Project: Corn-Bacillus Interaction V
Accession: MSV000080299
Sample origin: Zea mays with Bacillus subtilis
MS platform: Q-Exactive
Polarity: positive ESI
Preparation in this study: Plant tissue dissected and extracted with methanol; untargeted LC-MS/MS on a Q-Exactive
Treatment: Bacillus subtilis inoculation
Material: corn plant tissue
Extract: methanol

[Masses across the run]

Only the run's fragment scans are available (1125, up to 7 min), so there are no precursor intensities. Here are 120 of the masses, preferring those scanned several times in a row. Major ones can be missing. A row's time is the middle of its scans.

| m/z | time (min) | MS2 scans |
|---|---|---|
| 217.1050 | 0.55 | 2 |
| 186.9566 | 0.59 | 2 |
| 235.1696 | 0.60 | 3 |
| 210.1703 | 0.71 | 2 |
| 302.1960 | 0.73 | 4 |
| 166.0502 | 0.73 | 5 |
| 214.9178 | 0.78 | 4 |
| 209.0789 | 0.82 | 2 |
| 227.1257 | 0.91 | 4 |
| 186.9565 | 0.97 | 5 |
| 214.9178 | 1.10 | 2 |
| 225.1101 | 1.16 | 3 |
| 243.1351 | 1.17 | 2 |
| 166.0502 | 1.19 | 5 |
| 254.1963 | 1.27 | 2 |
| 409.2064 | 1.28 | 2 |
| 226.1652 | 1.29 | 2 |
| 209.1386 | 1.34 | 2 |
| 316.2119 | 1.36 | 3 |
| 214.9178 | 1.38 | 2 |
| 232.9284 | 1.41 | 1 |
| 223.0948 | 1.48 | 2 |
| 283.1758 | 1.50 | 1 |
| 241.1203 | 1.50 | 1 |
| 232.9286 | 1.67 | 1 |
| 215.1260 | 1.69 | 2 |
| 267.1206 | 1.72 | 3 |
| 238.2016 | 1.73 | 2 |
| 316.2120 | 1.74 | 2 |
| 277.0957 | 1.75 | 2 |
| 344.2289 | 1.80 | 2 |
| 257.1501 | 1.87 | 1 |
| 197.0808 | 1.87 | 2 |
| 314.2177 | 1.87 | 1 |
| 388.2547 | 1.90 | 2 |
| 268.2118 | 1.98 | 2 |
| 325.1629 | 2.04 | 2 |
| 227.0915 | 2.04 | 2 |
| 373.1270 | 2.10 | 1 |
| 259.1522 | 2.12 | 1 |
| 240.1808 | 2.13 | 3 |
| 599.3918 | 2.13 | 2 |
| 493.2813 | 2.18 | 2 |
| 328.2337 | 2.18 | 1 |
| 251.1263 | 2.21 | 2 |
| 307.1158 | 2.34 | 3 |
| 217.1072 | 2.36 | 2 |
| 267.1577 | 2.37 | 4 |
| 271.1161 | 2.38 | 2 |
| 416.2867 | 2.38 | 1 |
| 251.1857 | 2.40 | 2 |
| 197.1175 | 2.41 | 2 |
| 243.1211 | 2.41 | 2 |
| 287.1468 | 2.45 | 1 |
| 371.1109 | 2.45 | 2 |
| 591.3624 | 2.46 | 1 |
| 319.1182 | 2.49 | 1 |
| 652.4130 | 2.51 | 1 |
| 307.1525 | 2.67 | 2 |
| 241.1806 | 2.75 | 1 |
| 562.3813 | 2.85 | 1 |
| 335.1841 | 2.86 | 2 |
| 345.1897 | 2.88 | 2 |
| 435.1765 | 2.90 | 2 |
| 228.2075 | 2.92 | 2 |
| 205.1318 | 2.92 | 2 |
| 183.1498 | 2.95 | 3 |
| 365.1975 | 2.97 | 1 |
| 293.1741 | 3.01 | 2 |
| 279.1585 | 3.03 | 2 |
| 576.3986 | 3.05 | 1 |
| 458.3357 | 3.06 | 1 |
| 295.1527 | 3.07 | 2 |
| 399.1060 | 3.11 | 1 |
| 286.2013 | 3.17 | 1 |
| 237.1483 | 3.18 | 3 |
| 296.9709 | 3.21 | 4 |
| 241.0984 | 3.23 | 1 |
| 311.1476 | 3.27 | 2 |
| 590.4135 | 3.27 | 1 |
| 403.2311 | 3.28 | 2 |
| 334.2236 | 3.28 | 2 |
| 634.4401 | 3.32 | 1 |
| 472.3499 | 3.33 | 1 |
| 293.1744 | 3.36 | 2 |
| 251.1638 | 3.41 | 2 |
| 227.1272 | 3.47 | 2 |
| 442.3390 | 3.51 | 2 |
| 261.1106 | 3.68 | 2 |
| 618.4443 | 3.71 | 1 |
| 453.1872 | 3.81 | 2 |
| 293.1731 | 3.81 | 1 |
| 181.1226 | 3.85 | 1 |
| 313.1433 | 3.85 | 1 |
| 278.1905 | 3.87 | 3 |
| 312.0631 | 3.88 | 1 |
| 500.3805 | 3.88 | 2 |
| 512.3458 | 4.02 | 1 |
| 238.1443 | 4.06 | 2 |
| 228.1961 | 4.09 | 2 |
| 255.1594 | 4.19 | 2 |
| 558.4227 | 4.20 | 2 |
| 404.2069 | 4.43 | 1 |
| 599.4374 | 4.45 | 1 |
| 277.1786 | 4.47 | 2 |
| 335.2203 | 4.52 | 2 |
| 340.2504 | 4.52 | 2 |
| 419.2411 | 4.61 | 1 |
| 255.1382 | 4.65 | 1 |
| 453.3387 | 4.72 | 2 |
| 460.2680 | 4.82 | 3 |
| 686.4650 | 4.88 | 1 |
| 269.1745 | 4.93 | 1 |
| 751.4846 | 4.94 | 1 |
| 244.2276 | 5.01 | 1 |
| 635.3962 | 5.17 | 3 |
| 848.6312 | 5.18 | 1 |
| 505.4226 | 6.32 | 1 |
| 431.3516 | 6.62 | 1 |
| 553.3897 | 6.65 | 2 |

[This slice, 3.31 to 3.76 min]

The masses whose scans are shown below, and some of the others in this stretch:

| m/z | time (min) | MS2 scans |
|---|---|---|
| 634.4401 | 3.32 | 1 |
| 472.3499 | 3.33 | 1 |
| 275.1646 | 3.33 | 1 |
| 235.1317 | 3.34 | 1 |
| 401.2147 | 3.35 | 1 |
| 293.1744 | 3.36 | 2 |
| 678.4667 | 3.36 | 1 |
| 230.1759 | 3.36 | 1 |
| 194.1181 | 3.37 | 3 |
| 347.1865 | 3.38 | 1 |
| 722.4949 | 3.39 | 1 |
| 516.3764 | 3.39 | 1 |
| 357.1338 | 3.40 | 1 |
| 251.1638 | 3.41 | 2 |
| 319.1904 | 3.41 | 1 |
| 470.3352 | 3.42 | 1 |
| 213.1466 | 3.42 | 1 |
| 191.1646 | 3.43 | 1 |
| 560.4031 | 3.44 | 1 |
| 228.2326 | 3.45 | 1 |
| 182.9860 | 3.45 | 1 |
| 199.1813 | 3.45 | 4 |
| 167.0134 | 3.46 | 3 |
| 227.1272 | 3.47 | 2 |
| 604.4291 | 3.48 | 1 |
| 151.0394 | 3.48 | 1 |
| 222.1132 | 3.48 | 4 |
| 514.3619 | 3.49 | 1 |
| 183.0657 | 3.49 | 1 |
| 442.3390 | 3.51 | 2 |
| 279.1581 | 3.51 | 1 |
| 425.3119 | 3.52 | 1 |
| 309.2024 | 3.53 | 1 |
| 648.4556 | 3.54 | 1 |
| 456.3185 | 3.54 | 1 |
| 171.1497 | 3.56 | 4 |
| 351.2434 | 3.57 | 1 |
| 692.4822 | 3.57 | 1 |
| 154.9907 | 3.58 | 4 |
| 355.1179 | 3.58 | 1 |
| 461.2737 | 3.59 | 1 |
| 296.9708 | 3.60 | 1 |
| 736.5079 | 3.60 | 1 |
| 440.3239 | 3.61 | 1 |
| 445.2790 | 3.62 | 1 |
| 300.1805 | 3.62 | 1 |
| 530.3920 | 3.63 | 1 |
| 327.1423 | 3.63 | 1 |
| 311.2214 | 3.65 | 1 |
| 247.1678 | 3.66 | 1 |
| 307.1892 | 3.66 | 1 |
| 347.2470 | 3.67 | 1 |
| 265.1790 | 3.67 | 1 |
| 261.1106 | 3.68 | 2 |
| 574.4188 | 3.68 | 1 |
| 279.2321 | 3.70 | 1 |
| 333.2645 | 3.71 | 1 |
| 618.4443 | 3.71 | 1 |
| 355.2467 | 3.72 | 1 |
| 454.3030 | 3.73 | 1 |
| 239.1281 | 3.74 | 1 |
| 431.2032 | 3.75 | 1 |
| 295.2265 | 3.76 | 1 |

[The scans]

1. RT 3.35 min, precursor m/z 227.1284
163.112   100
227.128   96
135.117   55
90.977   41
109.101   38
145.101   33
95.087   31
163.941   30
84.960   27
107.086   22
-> C12H19O4+; most likely C12H18O4 as [M+H]+. No structure assigned.
Fragment ions: 95.087: C7H11+ (C5H8O4 lost); 107.086: C8H11+ (C4H8O4 lost); 109.101: C8H13+ (C4H6O4 lost); 135.117: C10H15+ (C2H4O4 lost); 145.101: C11H13+; 163.112: C11H15O+ (CH2O2 + H2O lost); 227.128: precursor

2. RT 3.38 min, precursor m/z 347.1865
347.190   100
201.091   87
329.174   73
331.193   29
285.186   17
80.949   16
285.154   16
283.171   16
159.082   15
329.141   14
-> Mass differences fit H2O to 329.174, CH2O2 + H2O to 283.171.

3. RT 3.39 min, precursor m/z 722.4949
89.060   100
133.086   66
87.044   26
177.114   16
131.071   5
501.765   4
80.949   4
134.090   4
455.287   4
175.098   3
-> By mass alone: 89.060 C4H9O2+, 87.044 C4H7O2+. Often a marker: 89.060 (polyethylene glycol unit); isomers are possible.

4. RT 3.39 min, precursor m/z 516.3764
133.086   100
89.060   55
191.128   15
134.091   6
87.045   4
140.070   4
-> Ion formula probably C24H54NO10+. Class: Organooxygen compounds.
Structure candidates for C24H50O10 [M+NH4]+, most likely first: CC(CO)OCC(C)OCC(C)OCC(C)OCC(C)OCC(C)OCCOCCOCCO (in silico): 0.15; none of these: 0.85
Fragment ions: 87.045: C4H7O2+; 89.060: C4H9O2+; 133.086: C6H13O3+; 191.128: C9H19O4+

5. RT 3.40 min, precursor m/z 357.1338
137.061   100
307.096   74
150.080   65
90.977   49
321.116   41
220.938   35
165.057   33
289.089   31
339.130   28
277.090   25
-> Not annotated.

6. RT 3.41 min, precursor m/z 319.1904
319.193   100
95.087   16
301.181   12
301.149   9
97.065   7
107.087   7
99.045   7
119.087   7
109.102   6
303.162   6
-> By mass alone: 119.087 C9H11+, 109.102 C8H13+, 107.087 C8H11+, 99.045 C5H7O2+, 97.065 C6H9O+, 95.087 C7H11+.

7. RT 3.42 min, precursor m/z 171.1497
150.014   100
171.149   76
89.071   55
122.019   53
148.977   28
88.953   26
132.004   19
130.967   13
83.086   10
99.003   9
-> Ion formula probably C9H19N2O+. The call may need more than this one scan. Much of the strong signal is not assigned to this ion.

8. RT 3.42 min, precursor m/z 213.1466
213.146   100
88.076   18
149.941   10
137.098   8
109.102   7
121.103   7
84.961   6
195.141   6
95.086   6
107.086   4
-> No confident match or formula.

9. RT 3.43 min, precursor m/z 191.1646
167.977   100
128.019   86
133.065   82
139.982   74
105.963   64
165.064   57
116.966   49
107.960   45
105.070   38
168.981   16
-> Unknown.

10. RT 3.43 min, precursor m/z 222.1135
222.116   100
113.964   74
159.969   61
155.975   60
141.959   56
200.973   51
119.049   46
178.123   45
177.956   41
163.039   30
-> Mass differences fit CO2 to 178.123, C3H9N to 163.039.

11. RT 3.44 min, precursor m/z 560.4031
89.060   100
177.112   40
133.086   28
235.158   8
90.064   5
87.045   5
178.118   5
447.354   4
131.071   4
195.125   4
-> C26H58NO11+; most likely C26H54O11 as [M+NH4]+. No structure assigned. Class: Organooxygen compounds.
Structure candidates for C26H54O11 [M+NH4]+, most likely first: CC(CO)OCC(C)OCC(C)OCC(C)OCC(C)OCC(C)OCCOCCOCCOCCO (in silico): 0.12; CC(O)COC(C)COC(C)COC(C)COC(C)COC(C)COCCOCCOCCOCCO (in silico): 0.04; none of these: 0.84
Fragment ions: 87.045: C4H7O2+; 89.060: C4H9O2+; 133.086: C6H13O3+; 177.112: C8H17O4+

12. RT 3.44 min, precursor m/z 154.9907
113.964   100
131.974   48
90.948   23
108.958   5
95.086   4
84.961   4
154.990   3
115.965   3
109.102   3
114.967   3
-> Reads as inorganic or metal-containing ion.

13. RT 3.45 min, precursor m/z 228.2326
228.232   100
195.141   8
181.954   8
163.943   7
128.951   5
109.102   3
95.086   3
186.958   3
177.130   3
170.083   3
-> Ion formula probably C14H30NO+.

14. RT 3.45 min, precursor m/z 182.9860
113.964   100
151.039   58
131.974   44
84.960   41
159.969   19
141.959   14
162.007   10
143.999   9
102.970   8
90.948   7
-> Reads as inorganic or metal-containing ion.

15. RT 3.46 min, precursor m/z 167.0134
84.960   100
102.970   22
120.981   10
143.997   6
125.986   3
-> Reads as inorganic or metal-containing ion.

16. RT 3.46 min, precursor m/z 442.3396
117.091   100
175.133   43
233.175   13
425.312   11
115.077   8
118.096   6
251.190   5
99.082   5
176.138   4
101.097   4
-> [M+NH4]+ of C21H44O8, probably PPG (7), CC(O)COC(C)COC(C)COC(C)COC(C)COC(C)COC(C)CO. Class: Organooxygen compounds.
Structure candidates for C21H44O8 [M+NH4]+, most likely first: PPG (7), CC(O)COC(C)COC(C)COC(C)COC(C)COC(C)COC(C)CO: 0.75; CC(O)COCC(C)OCC(C)OCC(C)OCC(C)OCC(C)OCC(C)O: 0.04; none of these: 0.21
Fragment ions: 99.082: C6H11O+; 117.091: C6H13O2+; 175.133: C9H19O3+; 233.175: C12H25O4+; 425.312: C21H45O8+ (NH3 lost)

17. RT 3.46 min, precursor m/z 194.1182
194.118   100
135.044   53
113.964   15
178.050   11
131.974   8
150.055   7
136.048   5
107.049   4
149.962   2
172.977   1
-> C11H16NO2+; most likely C11H15NO2 as [M+H]+. No structure assigned.
Fragment ions: 107.049: C7H7O+ (C4H9NO lost); 135.044: C8H7O2+ (C3H9N lost); 150.055: C8H8NO2+ (C3H8 lost); 194.118: precursor

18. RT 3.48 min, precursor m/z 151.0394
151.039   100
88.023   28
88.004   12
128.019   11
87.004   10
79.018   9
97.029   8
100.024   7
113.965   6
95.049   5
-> The ion is C8H7O3+. May be an in-source fragment.

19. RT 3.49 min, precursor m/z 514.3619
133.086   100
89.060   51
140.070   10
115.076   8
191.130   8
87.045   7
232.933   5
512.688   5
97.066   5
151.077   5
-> By mass alone: 115.076 C6H11O2+, 89.060 C4H9O2+, 87.045 C4H7O2+. Often a marker: 89.060 (polyethylene glycol unit); isomers are possible.

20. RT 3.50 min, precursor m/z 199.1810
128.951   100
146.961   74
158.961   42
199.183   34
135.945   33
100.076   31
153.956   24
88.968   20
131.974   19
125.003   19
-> Ion formula probably C11H23N2O+. The call may need more than this one scan. Much of the strong signal is not assigned to this ion.

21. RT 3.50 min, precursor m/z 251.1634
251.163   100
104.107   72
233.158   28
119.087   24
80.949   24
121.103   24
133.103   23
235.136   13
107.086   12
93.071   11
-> Ion formula probably C15H23O3+. A better scan would help confirm this.

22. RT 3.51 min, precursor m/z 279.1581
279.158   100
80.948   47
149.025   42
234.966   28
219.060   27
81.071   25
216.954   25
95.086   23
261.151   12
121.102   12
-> The ion is C16H23O4+. A better scan would help confirm this.

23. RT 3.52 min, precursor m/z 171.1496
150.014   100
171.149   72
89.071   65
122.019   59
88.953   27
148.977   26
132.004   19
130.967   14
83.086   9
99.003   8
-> Ion formula probably C9H19N2O+. The call may need more than this one scan. Much of the strong signal is not assigned to this ion.

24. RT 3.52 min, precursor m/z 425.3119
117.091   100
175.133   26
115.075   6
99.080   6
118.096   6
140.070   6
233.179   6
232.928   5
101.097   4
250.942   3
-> Comes out with scan 16, and the two masses fit one molecule, C21H44O8, as [M+NH4]+ there and [M+H]+ here. Tentatively PPG (7), CC(O)COC(C)COC(C)COC(C)COC(C)COC(C)COC(C)CO (C21H44O8, [M+H]+). Class: Organooxygen compounds.
Structure candidates for C21H44O8 [M+H]+, most likely first: PPG (7), CC(O)COC(C)COC(C)COC(C)COC(C)COC(C)COC(C)CO: 0.68; CC(O)COCC(C)OCC(C)OCC(C)OCC(C)OCC(C)OCC(C)O: 0.07; OCCCOCCCOCCCOCCCOCCCOCCCOCCCO: 0.06; none of these: 0.19
Fragment ions: 99.080: C6H11O+; 115.075: C6H11O2+; 117.091: C6H13O2+; 175.133: C9H19O3+

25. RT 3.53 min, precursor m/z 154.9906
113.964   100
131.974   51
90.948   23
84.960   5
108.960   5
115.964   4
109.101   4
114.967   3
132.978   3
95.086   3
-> Reads as inorganic or metal-containing ion.

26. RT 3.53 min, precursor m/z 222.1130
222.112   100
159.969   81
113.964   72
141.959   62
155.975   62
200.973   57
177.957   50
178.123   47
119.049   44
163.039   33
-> Ion formula probably C12H16NO3+. A better scan would help confirm this. Much of the strong signal is not assigned to this ion.

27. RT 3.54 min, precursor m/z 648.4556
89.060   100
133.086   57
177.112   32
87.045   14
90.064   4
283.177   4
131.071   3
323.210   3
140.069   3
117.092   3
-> C30H66NO13+; most likely C30H62O13 as [M+NH4]+. No structure assigned. Class: Organooxygen compounds.
Structure candidates for C30H62O13 [M+NH4]+, most likely first: CC(CO)OCC(C)OCC(C)OCC(C)OCC(C)OCC(C)OCCOCCOCCOCCOCCOCCO (in silico): 0.10; CCCCCCOCCOCCOCCOCCOCCOCCOCCOCCOCCOCCOCCOCCO: 0.03; none of these: 0.87
Fragment ions: 87.045: C4H7O2+; 89.060: C4H9O2+; 133.086: C6H13O3+; 177.112: C8H17O4+

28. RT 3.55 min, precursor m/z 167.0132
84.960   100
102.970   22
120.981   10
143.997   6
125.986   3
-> Reads as inorganic or metal-containing ion.

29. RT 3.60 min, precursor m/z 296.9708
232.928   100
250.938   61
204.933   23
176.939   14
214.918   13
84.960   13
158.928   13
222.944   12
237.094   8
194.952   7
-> Reads as inorganic or metal-containing ion.

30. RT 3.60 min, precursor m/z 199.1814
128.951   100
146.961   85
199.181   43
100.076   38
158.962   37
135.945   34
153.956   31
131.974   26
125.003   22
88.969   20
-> Ion formula probably C11H23N2O+. The call may need more than this one scan. Much of the strong signal is not assigned to this ion.

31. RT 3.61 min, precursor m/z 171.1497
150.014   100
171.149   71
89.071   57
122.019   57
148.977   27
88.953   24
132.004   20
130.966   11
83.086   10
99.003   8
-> Ion formula probably C9H19N2O+. The call may need more than this one scan. Much of the strong signal is not assigned to this ion.

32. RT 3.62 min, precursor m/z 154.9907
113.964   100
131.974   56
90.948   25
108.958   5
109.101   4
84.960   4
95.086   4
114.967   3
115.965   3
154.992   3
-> Reads as inorganic or metal-containing ion.

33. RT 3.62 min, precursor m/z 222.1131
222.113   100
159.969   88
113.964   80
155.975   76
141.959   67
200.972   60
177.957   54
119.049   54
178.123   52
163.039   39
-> Ion formula probably C12H16NO3+. A better scan would help confirm this. Much of the strong signal is not assigned to this ion.

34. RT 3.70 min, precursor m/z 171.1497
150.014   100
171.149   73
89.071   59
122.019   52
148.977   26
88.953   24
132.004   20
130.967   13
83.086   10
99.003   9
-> Ion formula probably C9H19N2O+. The call may need more than this one scan. Much of the strong signal is not assigned to this ion.

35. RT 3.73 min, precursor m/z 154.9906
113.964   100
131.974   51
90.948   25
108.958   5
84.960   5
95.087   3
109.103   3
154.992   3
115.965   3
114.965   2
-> Reads as inorganic or metal-containing ion.

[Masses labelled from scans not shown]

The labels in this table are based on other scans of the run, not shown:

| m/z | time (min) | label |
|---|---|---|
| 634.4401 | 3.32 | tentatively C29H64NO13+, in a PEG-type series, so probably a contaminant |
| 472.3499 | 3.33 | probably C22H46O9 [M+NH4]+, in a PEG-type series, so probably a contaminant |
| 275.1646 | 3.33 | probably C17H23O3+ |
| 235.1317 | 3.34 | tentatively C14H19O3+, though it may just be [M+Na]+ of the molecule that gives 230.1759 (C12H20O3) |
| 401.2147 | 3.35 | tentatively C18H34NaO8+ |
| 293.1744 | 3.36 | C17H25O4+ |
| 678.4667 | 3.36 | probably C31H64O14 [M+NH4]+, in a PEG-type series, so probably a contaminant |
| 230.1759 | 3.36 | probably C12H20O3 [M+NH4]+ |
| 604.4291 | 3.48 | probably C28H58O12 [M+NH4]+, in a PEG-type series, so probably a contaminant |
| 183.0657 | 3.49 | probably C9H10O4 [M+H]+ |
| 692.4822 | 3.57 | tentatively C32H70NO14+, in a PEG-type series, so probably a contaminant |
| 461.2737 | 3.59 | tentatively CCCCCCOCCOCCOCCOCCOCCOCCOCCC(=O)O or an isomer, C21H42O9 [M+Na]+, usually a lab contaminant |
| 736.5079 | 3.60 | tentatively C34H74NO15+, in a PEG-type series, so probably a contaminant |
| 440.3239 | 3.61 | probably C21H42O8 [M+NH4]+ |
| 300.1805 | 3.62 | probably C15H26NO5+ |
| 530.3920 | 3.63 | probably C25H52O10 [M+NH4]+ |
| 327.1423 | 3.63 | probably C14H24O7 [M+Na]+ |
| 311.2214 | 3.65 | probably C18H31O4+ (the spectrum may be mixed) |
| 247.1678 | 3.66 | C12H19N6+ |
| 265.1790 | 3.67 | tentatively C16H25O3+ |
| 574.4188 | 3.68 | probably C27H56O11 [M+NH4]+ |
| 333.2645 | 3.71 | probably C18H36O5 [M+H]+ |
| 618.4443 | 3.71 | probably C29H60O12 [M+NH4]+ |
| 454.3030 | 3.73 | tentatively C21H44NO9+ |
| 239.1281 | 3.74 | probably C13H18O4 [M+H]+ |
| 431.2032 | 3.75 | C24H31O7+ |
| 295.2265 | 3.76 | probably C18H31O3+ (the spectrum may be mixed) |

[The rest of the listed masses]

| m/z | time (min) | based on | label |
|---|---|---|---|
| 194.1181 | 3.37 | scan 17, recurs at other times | probably C11H15NO2 [M+H]+ (perhaps background, or a peak's tail) |
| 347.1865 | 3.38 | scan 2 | unlabelled |
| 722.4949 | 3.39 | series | probably a PEG-type polymer or detergent, one of a series 44.026 Da apart in neutral mass |
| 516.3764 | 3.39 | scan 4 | tentatively C24H54NO10+, in a PEG-type series, so probably a contaminant |
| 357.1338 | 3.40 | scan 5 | unlabelled |
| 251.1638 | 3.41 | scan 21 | tentatively C15H23O3+ |
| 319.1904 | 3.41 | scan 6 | unlabelled |
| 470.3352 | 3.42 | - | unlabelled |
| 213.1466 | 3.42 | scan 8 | unlabelled |
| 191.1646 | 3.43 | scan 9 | unlabelled |
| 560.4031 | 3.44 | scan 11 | probably C26H54O11 [M+NH4]+, in a PEG-type series, so probably a contaminant |
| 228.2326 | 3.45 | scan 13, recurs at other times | tentatively C14H30NO+ (perhaps background, or a peak's tail) |
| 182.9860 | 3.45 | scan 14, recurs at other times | probably an inorganic or metal-containing ion (perhaps background, or a peak's tail) |
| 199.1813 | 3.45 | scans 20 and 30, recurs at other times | tentatively C11H23N2O+ (the spectrum may be mixed) (perhaps background, or a peak's tail) |
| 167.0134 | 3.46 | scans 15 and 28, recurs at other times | probably an inorganic or metal-containing ion (perhaps background, or a peak's tail) |
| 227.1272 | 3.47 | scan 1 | probably C12H18O4 [M+H]+ |
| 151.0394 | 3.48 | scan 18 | probably C8H7O3+ |
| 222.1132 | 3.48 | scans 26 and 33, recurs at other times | tentatively C12H16NO3+ (the spectrum may be mixed) (perhaps background, or a peak's tail) |
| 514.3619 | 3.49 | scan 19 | unlabelled |
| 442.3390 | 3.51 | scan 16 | likely PPG (7), C21H44O8 [M+NH4]+, usually a lab contaminant |
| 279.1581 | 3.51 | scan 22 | probably C16H23O4+ |
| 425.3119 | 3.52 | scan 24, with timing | probably [M+H]+ of the molecule that gives 442.3390 (likely PPG (7)), usually a lab contaminant |
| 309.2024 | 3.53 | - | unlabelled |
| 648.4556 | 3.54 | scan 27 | probably C30H62O13 [M+NH4]+, in a PEG-type series, so probably a contaminant |
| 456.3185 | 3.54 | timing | probably [M+NH4]+ of the molecule that gives 461.2737 (tentatively CCCCCCOCCOCCOCCOCCOCCOCCOCCC(=O)O or an isomer), usually a lab contaminant |
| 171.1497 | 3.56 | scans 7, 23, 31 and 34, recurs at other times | tentatively C9H19N2O+ (the spectrum may be mixed) (perhaps background, or a peak's tail) |
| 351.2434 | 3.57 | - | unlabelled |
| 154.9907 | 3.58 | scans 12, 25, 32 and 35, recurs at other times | probably an inorganic or metal-containing ion (perhaps background, or a peak's tail) |
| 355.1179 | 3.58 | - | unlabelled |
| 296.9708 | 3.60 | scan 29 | probably an inorganic or metal-containing ion |
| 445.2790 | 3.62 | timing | probably [M+Na]+ of the molecule that gives 440.3239 (C21H42O8) |
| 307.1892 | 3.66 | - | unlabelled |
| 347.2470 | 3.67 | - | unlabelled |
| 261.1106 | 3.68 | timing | probably [M+Na]+ of the molecule that gives 239.1281 (C13H18O4) |
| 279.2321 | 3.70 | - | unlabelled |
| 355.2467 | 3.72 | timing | probably [M+Na]+ of the molecule that gives 333.2645 (C18H36O5) |

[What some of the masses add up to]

- At 3.51 min, 2 masses probably come from one molecule, likely PPG (7) (C21H44O8), usually a lab contaminant: 442.3390 [M+NH4]+ and 425.3119 [M+H]+.
- At 3.59 min, 2 masses probably come from one molecule, tentatively CCCCCCOCCOCCOCCOCCOCCOCCOCCC(=O)O or an isomer (C21H42O9), usually a lab contaminant: 461.2737 [M+Na]+ and 456.3185 [M+NH4]+.
- At 3.61 min, 2 masses probably come from one molecule, C21H42O8: 440.3239 [M+NH4]+ and 445.2790 [M+Na]+.
- At 3.71 min, 2 masses probably come from one molecule, C18H36O5: 333.2645 [M+H]+ and 355.2467 [M+Na]+.
- At 3.74 min, 2 masses probably come from one molecule, C13H18O4: 239.1281 [M+H]+ and 261.1106 [M+Na]+.